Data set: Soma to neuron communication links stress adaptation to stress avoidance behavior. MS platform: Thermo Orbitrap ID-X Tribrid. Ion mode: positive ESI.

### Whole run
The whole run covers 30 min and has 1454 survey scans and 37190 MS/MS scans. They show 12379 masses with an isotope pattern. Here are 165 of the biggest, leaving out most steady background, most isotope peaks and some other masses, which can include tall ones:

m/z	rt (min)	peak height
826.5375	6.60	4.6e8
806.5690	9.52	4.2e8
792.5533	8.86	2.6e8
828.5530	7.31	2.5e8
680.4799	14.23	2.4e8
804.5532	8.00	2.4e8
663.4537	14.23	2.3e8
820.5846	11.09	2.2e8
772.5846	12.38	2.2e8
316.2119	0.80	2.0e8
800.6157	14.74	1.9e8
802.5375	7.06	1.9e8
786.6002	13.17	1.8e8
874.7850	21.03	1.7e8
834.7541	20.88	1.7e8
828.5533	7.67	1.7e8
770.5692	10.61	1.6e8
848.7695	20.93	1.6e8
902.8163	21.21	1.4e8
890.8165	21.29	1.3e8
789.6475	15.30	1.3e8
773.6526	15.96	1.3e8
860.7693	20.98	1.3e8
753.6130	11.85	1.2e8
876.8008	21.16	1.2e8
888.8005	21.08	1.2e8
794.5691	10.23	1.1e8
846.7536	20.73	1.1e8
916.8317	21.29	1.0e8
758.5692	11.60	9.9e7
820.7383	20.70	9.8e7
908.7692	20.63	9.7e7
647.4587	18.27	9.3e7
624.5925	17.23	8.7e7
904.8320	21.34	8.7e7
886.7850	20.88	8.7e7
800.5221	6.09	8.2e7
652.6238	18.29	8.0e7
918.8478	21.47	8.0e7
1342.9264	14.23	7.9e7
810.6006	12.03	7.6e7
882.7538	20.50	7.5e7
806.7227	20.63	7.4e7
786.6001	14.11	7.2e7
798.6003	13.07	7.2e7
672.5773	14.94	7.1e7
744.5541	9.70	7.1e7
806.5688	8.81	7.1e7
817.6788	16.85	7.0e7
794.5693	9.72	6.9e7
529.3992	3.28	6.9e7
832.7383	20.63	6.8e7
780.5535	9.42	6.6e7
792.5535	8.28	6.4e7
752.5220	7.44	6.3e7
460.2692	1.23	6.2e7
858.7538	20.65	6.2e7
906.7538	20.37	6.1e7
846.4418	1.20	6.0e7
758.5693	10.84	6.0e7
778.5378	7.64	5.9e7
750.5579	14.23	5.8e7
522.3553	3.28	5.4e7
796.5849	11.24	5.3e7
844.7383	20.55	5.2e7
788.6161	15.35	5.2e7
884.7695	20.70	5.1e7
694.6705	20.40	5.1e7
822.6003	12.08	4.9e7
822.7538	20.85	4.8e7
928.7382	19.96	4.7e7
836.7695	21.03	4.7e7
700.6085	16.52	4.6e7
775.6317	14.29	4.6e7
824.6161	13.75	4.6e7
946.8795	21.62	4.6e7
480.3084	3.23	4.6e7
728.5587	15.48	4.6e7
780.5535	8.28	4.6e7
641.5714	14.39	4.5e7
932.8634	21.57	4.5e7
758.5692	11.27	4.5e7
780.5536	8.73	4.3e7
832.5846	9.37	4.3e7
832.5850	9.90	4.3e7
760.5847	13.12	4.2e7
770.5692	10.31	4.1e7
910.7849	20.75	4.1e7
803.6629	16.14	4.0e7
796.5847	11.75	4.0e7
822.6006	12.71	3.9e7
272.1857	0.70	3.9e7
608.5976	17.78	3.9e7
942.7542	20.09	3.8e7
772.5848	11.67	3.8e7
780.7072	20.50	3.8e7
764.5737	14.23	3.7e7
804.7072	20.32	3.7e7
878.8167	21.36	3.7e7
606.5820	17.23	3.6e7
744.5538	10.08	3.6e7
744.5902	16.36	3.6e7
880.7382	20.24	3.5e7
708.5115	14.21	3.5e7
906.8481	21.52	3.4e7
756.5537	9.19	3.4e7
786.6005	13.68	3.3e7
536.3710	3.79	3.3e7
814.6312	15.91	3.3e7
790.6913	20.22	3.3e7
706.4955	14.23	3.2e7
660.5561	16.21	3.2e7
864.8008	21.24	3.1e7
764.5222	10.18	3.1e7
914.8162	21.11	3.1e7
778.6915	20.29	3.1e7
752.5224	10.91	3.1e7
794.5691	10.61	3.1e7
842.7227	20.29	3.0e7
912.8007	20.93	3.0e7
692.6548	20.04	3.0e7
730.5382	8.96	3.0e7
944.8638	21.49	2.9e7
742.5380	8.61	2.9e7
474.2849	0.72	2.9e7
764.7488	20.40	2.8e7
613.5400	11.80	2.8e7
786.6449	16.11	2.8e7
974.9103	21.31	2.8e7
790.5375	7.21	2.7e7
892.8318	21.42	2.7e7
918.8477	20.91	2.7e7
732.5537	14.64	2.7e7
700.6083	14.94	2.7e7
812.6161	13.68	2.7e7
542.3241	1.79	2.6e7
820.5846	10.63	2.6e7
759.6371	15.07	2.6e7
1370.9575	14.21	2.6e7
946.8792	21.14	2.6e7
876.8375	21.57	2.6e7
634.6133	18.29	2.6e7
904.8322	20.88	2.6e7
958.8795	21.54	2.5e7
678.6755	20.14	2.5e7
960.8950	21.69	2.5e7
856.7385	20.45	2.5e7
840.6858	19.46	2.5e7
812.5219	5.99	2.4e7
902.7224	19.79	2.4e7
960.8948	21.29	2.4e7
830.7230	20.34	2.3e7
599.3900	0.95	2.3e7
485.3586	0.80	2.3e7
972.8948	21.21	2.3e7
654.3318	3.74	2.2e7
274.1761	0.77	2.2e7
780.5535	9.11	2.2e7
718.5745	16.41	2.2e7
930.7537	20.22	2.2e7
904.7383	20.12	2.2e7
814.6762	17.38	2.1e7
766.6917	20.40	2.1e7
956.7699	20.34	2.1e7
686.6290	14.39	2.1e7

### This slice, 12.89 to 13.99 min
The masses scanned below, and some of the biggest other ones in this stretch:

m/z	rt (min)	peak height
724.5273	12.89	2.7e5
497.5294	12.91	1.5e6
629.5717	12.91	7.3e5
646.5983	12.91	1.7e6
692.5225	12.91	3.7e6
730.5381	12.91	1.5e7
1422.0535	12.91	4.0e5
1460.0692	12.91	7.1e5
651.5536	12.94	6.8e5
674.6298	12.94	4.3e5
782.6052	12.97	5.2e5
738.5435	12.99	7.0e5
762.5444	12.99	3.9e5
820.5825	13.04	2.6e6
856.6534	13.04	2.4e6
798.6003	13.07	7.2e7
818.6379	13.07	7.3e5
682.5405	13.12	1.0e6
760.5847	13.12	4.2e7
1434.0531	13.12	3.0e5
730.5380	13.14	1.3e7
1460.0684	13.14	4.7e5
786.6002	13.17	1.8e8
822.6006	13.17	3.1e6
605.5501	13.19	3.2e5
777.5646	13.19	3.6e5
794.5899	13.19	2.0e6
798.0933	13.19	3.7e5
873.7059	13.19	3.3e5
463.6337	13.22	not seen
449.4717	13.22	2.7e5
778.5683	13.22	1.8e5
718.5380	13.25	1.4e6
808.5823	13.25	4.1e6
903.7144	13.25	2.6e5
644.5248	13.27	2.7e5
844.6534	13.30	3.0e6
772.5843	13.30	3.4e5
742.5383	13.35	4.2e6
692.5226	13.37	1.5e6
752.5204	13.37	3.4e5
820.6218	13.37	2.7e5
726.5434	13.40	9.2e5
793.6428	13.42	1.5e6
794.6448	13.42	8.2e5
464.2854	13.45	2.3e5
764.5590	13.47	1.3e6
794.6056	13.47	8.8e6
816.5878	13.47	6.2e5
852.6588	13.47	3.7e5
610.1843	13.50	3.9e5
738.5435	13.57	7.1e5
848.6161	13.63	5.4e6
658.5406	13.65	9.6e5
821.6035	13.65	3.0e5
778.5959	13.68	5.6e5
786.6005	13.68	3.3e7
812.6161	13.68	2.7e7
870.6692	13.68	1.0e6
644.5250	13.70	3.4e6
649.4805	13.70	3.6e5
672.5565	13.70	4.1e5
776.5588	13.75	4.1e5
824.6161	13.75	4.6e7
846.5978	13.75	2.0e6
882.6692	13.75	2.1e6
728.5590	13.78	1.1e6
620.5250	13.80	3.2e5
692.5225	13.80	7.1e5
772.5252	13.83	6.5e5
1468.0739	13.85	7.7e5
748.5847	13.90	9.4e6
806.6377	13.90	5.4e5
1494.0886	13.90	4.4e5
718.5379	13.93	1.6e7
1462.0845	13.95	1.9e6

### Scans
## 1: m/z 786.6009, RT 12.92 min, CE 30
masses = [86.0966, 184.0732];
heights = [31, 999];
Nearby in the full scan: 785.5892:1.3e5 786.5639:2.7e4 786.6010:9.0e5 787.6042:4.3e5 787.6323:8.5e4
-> [M+H]+ of PC 36:2, C44H84NO8P (rule-based lipid annotation). Only the total of carbons and double bonds is known.
Assigned peaks:
184.0732 = C5H15NO4P+

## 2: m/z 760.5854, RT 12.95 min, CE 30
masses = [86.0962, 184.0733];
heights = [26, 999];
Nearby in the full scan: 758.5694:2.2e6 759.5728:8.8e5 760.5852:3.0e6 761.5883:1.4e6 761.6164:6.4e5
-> [M+H]+ of PC 34:1, C42H82NO8P (rule-based lipid annotation). Sum composition; the individual chains are not resolved.
Assigned peaks:
184.0733 = C5H15NO4P+

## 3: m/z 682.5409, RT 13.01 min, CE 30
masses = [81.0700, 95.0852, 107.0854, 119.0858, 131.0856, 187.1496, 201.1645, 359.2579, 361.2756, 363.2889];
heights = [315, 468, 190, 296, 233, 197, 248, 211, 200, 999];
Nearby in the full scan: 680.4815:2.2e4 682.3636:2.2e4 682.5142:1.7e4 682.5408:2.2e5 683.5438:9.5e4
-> Composition C43H72NO5+; not identified further. Likely class: Glycerolipids.
Assigned peaks:
363.2889 = C23H39O3+
361.2756 = C26H35N+•
359.2579 = C23H35O3+
131.0856 = C10H11+
119.0858 = C9H11+
107.0854 = C8H11+
95.0852 = C7H11+
81.0700 = C6H9+

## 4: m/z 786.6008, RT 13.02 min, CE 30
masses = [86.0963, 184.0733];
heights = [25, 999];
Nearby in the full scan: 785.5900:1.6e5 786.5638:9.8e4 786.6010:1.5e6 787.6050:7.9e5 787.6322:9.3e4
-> [M+H]+ of PC 36:2, C44H84NO8P (rule-based lipid annotation). Sum composition; the individual chains are not resolved.
Assigned peaks:
184.0733 = C5H15NO4P+

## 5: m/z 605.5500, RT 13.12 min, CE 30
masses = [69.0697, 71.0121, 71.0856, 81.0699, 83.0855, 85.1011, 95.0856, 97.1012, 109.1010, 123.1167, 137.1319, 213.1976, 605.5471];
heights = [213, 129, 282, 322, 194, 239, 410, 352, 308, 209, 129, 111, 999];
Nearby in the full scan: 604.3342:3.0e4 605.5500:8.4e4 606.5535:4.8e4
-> Composition C39H73O4+; not identified further. Likely class: Glycerolipids.
Assigned peaks:
605.5471 = C39H73O4+ precursor
137.1319 = C10H17+
123.1167 = C9H15+
109.1010 = C8H13+
97.1012 = C7H13+
95.0856 = C7H11+
85.1011 = C6H13+
83.0855 = C6H11+
81.0699 = C6H9+
71.0856 = C5H11+
71.0121 = C3H3O2+
69.0697 = C5H9+

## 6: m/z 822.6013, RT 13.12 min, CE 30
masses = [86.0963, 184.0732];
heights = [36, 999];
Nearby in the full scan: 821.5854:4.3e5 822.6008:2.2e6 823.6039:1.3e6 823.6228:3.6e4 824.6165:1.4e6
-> Ion formula probably C47H85NO8P+.
Assigned peaks:
184.0732 = C5H15NO4P+

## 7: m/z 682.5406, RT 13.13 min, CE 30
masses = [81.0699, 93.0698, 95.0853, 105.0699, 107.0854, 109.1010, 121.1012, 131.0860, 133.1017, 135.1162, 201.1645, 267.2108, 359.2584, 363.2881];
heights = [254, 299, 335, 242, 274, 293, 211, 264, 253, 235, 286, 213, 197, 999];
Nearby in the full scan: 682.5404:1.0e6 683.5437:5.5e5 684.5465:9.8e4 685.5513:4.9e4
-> Ion formula probably C43H72NO5+.
Assigned peaks:
363.2881 = C23H39O3+
359.2584 = C23H35O3+
267.2108 = C20H27+
135.1162 = C10H15+
133.1017 = C10H13+
131.0860 = C10H11+
121.1012 = C9H13+
109.1010 = C8H13+
107.0854 = C8H11+
105.0699 = C8H9+
95.0853 = C7H11+
93.0698 = C7H9+
81.0699 = C6H9+

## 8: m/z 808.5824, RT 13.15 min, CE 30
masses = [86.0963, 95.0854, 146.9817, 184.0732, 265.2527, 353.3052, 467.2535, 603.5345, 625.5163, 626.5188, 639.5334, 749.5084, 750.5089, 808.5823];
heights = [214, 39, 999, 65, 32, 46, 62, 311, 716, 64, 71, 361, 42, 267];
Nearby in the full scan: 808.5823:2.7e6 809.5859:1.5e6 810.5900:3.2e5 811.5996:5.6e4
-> Composition C44H84NNaO8P+; not identified further. Likely class: Glycerophospholipids.
Assigned peaks:
808.5823 = C44H84NNaO8P+ precursor
749.5084 = C41H75NaO8P+ (loss of C3H9N)
639.5334 = C42H71O4+
603.5345 = C39H71O4+
467.2535 = C23H41NaO6P+
353.3052 = C22H41O3+
146.9817 = C2H5NaO4P+
86.0963 = C5H12N+

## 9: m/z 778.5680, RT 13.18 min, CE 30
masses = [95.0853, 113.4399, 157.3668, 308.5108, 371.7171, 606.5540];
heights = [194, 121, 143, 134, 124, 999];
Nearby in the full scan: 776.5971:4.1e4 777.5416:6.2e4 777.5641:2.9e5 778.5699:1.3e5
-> Ion formula probably C42H82O10P+. The selected precursor is its M+1 isotope peak.

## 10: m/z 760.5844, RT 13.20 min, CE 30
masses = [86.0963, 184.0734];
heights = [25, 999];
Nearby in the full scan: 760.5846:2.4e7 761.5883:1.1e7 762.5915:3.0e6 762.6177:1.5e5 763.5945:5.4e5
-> Likely formula C42H82NO8P ([M+H]+, ion C42H83NO8P+). Likely class: Glycerophospholipids.
Assigned peaks:
184.0734 = C5H15NO4P+

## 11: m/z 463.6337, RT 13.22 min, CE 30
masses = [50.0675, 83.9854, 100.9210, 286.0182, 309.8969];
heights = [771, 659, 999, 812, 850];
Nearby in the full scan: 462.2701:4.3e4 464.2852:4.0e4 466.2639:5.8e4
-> Likely inorganic or metal-containing ion.

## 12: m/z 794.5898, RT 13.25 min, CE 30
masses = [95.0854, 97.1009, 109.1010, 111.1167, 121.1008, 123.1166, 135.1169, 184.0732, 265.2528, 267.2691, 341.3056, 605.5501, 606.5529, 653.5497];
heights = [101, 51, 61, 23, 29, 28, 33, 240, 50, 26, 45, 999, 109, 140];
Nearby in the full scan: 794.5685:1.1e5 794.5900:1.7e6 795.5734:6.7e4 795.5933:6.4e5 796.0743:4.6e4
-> Composition C42H85NO10P+; not identified further. Likely class: Glycerophospholipids.
Assigned peaks:
605.5501 = C39H73O4+
265.2528 = C18H33O+
184.0732 = C5H15NO4P+
109.1010 = C8H13+
97.1009 = C7H13+
95.0854 = C7H11+

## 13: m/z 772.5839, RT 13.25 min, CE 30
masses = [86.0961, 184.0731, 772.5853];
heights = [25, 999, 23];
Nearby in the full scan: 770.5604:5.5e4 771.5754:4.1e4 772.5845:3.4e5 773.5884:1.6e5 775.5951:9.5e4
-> Composition C43H83NO8P+; not identified further. Likely class: Glycerophospholipids.
Assigned peaks:
772.5853 = C43H83NO8P+ precursor
184.0731 = C5H15NO4P+

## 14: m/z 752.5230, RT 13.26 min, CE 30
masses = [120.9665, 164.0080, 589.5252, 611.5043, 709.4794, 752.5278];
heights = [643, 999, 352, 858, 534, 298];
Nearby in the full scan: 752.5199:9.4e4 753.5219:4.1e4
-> Likely formula C40H76NO8P ([M+Na]+, ion C40H76NNaO8P+). Likely class: Glycerophospholipids.
Assigned peaks:
164.0080 = C2H8NNaO4P+

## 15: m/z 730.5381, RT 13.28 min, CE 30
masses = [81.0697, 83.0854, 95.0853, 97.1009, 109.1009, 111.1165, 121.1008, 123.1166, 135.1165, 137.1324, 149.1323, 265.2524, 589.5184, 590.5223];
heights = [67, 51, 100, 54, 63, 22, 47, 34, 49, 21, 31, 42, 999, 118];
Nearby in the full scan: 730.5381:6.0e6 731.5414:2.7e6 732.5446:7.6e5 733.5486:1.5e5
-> [M+H]+ of PE 35:2, C40H76NO8P (rule-based lipid annotation). Sum composition; the individual chains are not resolved.
Assigned peaks:
589.5184 = C38H69O4+ (loss of C2H8NO4P)
265.2524 = C18H33O+
135.1165 = C10H15+
121.1008 = C9H13+
109.1009 = C8H13+
97.1009 = C7H13+
95.0853 = C7H11+
83.0854 = C6H11+
81.0697 = C6H9+

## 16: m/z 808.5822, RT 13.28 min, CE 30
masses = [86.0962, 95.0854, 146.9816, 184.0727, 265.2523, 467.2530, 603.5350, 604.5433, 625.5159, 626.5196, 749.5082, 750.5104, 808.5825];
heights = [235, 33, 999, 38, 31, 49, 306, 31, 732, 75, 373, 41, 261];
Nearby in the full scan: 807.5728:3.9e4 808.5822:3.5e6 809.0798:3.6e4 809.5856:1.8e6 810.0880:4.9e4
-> Composition C44H84NNaO8P+; not identified further. Likely class: Glycerophospholipids.
Assigned peaks:
808.5825 = C44H84NNaO8P+ precursor
749.5082 = C41H75NaO8P+ (loss of C3H9N)
603.5350 = C39H71O4+
467.2530 = C23H41NaO6P+
146.9816 = C2H5NaO4P+
86.0962 = C5H12N+

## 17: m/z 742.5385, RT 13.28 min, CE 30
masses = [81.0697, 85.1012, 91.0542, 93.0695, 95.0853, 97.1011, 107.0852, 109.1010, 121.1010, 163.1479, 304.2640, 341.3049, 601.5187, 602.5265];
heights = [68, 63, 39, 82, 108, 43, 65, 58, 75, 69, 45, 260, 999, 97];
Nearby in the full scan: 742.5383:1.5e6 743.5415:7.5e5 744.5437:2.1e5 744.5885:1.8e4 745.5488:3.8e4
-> Level 3: PE 36:3 | C41H76NO8P | [M+H]+.
Assigned peaks:
602.5265 = C35H73NO4P+ (loss of C6H4O4)
601.5187 = C39H69O4+ (loss of C2H8NO4P)
341.3049 = C21H41O3+
163.1479 = C12H19+
121.1010 = C9H13+
109.1010 = C8H13+
107.0852 = C8H11+
97.1011 = C7H13+
95.0853 = C7H11+
93.0695 = C7H9+
85.1012 = C6H13+
81.0697 = C6H9+

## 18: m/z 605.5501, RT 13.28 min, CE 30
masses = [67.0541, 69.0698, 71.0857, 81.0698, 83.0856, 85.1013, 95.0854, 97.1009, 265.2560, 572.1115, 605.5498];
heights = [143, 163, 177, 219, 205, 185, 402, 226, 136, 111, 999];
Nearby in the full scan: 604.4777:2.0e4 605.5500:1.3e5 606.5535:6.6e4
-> Elutes with scan 12, whose fragments include this mass, so it may be a piece formed before the scan. From this scan alone: Composition C39H73O4+; not identified further. Likely class: Glycerolipids.
Assigned peaks:
605.5498 = C39H73O4+ precursor
97.1009 = C7H13+
95.0854 = C7H11+
85.1013 = C6H13+
83.0856 = C6H11+
81.0698 = C6H9+
71.0857 = C5H11+
69.0698 = C5H9+
67.0541 = C5H7+

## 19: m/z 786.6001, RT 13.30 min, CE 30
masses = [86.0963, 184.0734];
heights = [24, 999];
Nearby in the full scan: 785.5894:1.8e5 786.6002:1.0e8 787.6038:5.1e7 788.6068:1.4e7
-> Composition C44H85NO8P+; not identified further. Likely class: Glycerophospholipids.
Assigned peaks:
184.0734 = C5H15NO4P+

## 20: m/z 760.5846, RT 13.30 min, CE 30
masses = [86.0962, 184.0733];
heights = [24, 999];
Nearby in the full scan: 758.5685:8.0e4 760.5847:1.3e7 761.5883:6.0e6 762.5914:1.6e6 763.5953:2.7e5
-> Likely formula C42H82NO8P ([M+H]+, ion C42H83NO8P+). Likely class: Glycerophospholipids.
Assigned peaks:
184.0733 = C5H15NO4P+

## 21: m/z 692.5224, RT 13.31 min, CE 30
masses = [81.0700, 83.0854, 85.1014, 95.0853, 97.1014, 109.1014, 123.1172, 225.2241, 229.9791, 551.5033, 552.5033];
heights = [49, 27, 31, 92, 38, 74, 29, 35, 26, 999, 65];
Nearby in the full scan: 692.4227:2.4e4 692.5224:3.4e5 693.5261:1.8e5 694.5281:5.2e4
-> Lipid: PE 32:0 (C37H74NO8P, [M+H]+). Only the total of carbons and double bonds is known.
Assigned peaks:
551.5033 = C35H67O4+ (loss of C2H8NO4P)
109.1014 = C8H13+
95.0853 = C7H11+
81.0700 = C6H9+

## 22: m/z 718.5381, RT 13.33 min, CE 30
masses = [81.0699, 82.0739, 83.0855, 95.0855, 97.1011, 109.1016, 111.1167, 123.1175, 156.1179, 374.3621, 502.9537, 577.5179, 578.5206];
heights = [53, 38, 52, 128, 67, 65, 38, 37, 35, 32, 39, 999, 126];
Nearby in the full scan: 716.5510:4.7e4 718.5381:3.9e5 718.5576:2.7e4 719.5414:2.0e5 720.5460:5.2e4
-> Fragments are those of a phosphatidylethanolamine. Mass fits PE 34:1, C39H76NO8P, as [M+H]+.
Assigned peaks:
577.5179 = C37H69O4+ (loss of C2H8NO4P)
109.1016 = C8H13+
97.1011 = C7H13+
95.0855 = C7H11+
83.0855 = C6H11+
81.0699 = C6H9+

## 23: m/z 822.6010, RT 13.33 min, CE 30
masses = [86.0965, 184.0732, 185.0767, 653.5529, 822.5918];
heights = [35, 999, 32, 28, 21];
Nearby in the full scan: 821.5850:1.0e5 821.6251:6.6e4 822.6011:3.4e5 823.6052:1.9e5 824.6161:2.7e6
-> Composition C47H85NO8P+; not identified further. Likely class: Glycerophospholipids.
Assigned peaks:
822.5918 = C47H85NO8P+ precursor
184.0732 = C5H15NO4P+

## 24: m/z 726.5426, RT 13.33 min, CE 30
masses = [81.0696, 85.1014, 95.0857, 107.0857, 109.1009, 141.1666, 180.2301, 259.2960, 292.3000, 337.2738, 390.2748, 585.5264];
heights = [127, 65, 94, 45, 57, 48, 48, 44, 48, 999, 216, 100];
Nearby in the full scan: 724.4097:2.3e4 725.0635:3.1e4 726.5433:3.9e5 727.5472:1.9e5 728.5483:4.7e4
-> Composition C41H77NO7P+; not identified further. Likely class: Glycerophospholipids.
Assigned peaks:
390.2748 = C24H38O4+•
337.2738 = C21H37O3+
292.3000 = C20H38N+
109.1009 = C8H13+
107.0857 = C8H11+
95.0857 = C7H11+
85.1014 = C6H13+
81.0696 = C6H9+

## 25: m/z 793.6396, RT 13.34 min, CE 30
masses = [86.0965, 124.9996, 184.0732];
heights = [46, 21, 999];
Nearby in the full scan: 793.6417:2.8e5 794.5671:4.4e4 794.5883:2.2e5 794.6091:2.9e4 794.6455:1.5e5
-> Likely formula C43H86NO8P ([M+NH4]+, ion C43H90N2O8P+). Likely class: Glycerophospholipids.
Assigned peaks:
184.0732 = C5H15NO4P+
86.0965 = C5H12N+

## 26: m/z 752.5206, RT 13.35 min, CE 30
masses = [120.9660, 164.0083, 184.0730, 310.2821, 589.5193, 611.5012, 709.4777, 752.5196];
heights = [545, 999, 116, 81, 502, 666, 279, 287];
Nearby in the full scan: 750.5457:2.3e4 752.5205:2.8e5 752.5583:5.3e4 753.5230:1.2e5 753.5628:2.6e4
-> Composition C40H76NNaO8P+; not identified further. Likely class: Glycerophospholipids.
Assigned peaks:
752.5196 = C40H76NNaO8P+ precursor
709.4777 = C38H71NaO8P+ (loss of C2H5N)
589.5193 = C38H69O4+ (loss of C2H7NNaO4P)
164.0083 = C2H8NNaO4P+

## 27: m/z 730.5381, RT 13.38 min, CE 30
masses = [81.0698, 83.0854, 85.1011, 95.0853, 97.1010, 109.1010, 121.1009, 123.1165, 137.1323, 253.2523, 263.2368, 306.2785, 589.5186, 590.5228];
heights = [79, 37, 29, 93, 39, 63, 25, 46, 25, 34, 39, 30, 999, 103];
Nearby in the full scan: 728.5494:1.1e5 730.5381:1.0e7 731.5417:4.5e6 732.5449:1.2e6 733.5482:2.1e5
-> phosphatidylethanolamine; PE 35:2; C40H76NO8P; [M+H]+.
Assigned peaks:
589.5186 = C38H69O4+ (loss of C2H8NO4P)
123.1165 = C9H15+
109.1010 = C8H13+
95.0853 = C7H11+
81.0698 = C6H9+

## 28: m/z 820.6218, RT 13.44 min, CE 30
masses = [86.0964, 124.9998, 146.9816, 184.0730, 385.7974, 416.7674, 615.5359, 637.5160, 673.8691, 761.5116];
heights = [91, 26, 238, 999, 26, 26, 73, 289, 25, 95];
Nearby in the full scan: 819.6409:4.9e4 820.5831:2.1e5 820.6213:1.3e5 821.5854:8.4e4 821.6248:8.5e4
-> Likely formula C48H86NO7P ([M+H]+, ion C48H87NO7P+). Likely class: Glycerophospholipids.
Assigned peaks:
637.5160 = C35H74O7P+ (loss of C13H13N)
184.0730 = C5H15NO4P+
86.0964 = C5H12N+

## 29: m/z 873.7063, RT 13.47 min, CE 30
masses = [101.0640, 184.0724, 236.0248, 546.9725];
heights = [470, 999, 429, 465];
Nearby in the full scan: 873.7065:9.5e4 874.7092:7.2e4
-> Ion formula probably C49H98N2O8P+. A better scan would help confirm this.

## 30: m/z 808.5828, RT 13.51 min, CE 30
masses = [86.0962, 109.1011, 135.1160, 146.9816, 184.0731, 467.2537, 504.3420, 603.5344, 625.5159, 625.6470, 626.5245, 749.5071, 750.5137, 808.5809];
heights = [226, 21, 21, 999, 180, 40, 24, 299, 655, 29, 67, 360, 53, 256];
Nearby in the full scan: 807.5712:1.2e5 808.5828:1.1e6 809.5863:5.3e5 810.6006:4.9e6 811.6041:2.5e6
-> Likely formula C44H84NO8P ([M+Na]+, ion C44H84NNaO8P+). Likely class: Glycerophospholipids.
Assigned peaks:
808.5809 = C44H84NNaO8P+ precursor
749.5071 = C41H75NaO8P+ (loss of C3H9N)
603.5344 = C39H71O4+
467.2537 = C23H41NaO6P+
146.9816 = C2H5NaO4P+
86.0962 = C5H12N+

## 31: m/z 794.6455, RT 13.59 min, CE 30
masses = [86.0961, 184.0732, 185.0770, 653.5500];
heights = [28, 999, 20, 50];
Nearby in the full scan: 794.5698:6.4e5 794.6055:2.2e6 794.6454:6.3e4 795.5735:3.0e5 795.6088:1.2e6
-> Likely the lipid PC 35:0 (C43H86NO8P, [M+NH4]+). The selected precursor is its M+1 isotope peak. The spectrum may be mixed.

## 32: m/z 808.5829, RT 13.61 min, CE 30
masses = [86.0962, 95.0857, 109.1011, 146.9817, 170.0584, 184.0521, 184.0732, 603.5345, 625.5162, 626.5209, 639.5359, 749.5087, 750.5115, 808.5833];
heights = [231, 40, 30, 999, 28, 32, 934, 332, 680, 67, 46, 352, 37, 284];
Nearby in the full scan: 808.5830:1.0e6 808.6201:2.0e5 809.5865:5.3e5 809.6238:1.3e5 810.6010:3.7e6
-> Ion formula probably C44H84NNaO8P+. Likely class: Glycerophospholipids.
Assigned peaks:
808.5833 = C44H84NNaO8P+ precursor
749.5087 = C41H75NaO8P+ (loss of C3H9N)
603.5345 = C39H71O4+
146.9817 = C2H5NaO4P+
95.0857 = C7H11+
86.0962 = C5H12N+

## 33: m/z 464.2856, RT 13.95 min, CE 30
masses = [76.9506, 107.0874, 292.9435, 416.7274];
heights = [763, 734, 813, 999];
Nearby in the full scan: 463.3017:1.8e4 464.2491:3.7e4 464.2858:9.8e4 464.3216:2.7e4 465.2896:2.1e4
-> Ion formula probably C22H42NO9+. This ion alone may not settle the call. Some main peaks are unassigned, so the spectrum may be mixed.

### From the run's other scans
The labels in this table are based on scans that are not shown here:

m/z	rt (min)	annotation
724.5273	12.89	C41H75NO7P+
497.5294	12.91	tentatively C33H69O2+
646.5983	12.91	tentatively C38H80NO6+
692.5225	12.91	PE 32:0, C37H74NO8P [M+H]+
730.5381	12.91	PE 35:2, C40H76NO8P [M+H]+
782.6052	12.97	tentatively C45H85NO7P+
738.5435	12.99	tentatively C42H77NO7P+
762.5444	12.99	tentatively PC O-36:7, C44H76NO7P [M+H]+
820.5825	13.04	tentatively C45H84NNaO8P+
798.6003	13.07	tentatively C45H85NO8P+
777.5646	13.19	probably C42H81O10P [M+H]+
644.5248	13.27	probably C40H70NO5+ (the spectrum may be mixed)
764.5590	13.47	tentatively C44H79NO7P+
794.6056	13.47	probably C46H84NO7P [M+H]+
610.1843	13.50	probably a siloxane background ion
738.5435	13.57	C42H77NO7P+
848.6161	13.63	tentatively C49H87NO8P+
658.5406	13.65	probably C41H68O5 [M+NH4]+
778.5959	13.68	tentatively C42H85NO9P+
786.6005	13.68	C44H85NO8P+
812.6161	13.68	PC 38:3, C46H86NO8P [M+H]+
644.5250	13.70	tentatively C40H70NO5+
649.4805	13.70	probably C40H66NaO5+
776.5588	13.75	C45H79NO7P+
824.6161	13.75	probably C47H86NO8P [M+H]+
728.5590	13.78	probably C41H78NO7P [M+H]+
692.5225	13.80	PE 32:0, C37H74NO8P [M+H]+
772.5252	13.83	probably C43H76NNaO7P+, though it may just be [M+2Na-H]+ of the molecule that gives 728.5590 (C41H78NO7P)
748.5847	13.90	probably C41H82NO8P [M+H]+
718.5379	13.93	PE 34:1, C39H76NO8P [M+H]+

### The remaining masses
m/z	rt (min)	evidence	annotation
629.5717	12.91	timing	probably [M+H]+ of the molecule that gives 646.5983 (tentatively C38H76O6)
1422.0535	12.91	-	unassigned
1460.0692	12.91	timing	probably [2M+H]+ of the molecule that gives 730.5381 (PE 35:2)
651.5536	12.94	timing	probably [M+Na]+ of the molecule that gives 646.5983 (tentatively C38H76O6)
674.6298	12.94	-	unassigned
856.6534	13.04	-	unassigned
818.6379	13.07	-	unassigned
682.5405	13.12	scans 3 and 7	C43H72NO5+
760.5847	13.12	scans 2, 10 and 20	PC 34:1, C42H82NO8P [M+H]+
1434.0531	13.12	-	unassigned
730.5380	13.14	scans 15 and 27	PE 35:2, C40H76NO8P [M+H]+
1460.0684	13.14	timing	probably [2M+H]+ of the molecule that gives 730.5380 (PE 35:2)
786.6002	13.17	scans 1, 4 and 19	PC 36:2, C44H84NO8P [M+H]+
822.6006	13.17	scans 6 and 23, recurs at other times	tentatively C47H85NO8P+ (perhaps background, or a peak's tail)
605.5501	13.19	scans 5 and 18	C39H73O4+
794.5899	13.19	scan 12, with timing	probably [M+NH4]+ of the molecule that gives 777.5646 (C42H81O10P)
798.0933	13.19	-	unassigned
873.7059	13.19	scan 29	tentatively C49H98N2O8P+
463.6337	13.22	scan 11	probably an inorganic or metal-containing ion (not in the survey scan, so doubtful)
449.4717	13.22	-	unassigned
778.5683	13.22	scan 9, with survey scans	probably an isotope peak of 777.5646
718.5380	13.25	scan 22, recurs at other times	PE 34:1, C39H76NO8P [M+H]+ (perhaps background, or a peak's tail)
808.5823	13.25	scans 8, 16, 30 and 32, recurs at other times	probably C44H84NO8P [M+Na]+ (perhaps background, or a peak's tail)
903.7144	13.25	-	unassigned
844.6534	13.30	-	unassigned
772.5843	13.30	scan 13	C43H83NO8P+
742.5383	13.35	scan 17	PE 36:3, C41H76NO8P [M+H]+
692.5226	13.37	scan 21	PE 32:0, C37H74NO8P [M+H]+
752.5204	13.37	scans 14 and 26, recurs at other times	probably C40H76NO8P [M+Na]+ (perhaps background, or a peak's tail)
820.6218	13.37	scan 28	probably C48H86NO7P [M+H]+
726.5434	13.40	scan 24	C41H77NO7P+
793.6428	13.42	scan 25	probably C43H86NO8P [M+NH4]+
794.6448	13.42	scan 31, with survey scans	probably an isotope peak of 793.6428
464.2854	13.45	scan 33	tentatively C22H42NO9+ (the spectrum may be mixed)
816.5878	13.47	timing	probably [M+Na]+ of the molecule that gives 794.6056 (C46H84NO7P)
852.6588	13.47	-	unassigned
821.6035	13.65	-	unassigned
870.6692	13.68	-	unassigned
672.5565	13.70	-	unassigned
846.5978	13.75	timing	probably [M+Na]+ of the molecule that gives 824.6161 (C47H86NO8P)
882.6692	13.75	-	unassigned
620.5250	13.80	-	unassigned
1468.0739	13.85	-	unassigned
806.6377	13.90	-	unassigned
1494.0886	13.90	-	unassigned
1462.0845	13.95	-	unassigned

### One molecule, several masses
- At 12.91 min, 2 masses probably come from one molecule, PE 35:2 (C40H76NO8P): 730.5381 [M+H]+ and 1460.0692 [2M+H]+.
- At 12.91 min, 3 masses probably come from one molecule, C38H76O6: 646.5983 [M+NH4]+, 629.5717 [M+H]+ and 651.5536 [M+Na]+.
- At 13.14 min, 2 masses probably come from one molecule, PE 35:2 (C40H76NO8P): 730.5380 [M+H]+ and 1460.0684 [2M+H]+.
- At 13.19 min, 2 masses probably come from one molecule, C42H81O10P: 777.5646 [M+H]+ and 794.5899 [M+NH4]+.
- At 13.47 min, 2 masses probably come from one molecule, C46H84NO7P: 794.6056 [M+H]+ and 816.5878 [M+Na]+.
- At 13.75 min, 2 masses probably come from one molecule, C47H86NO8P: 824.6161 [M+H]+ and 846.5978 [M+Na]+.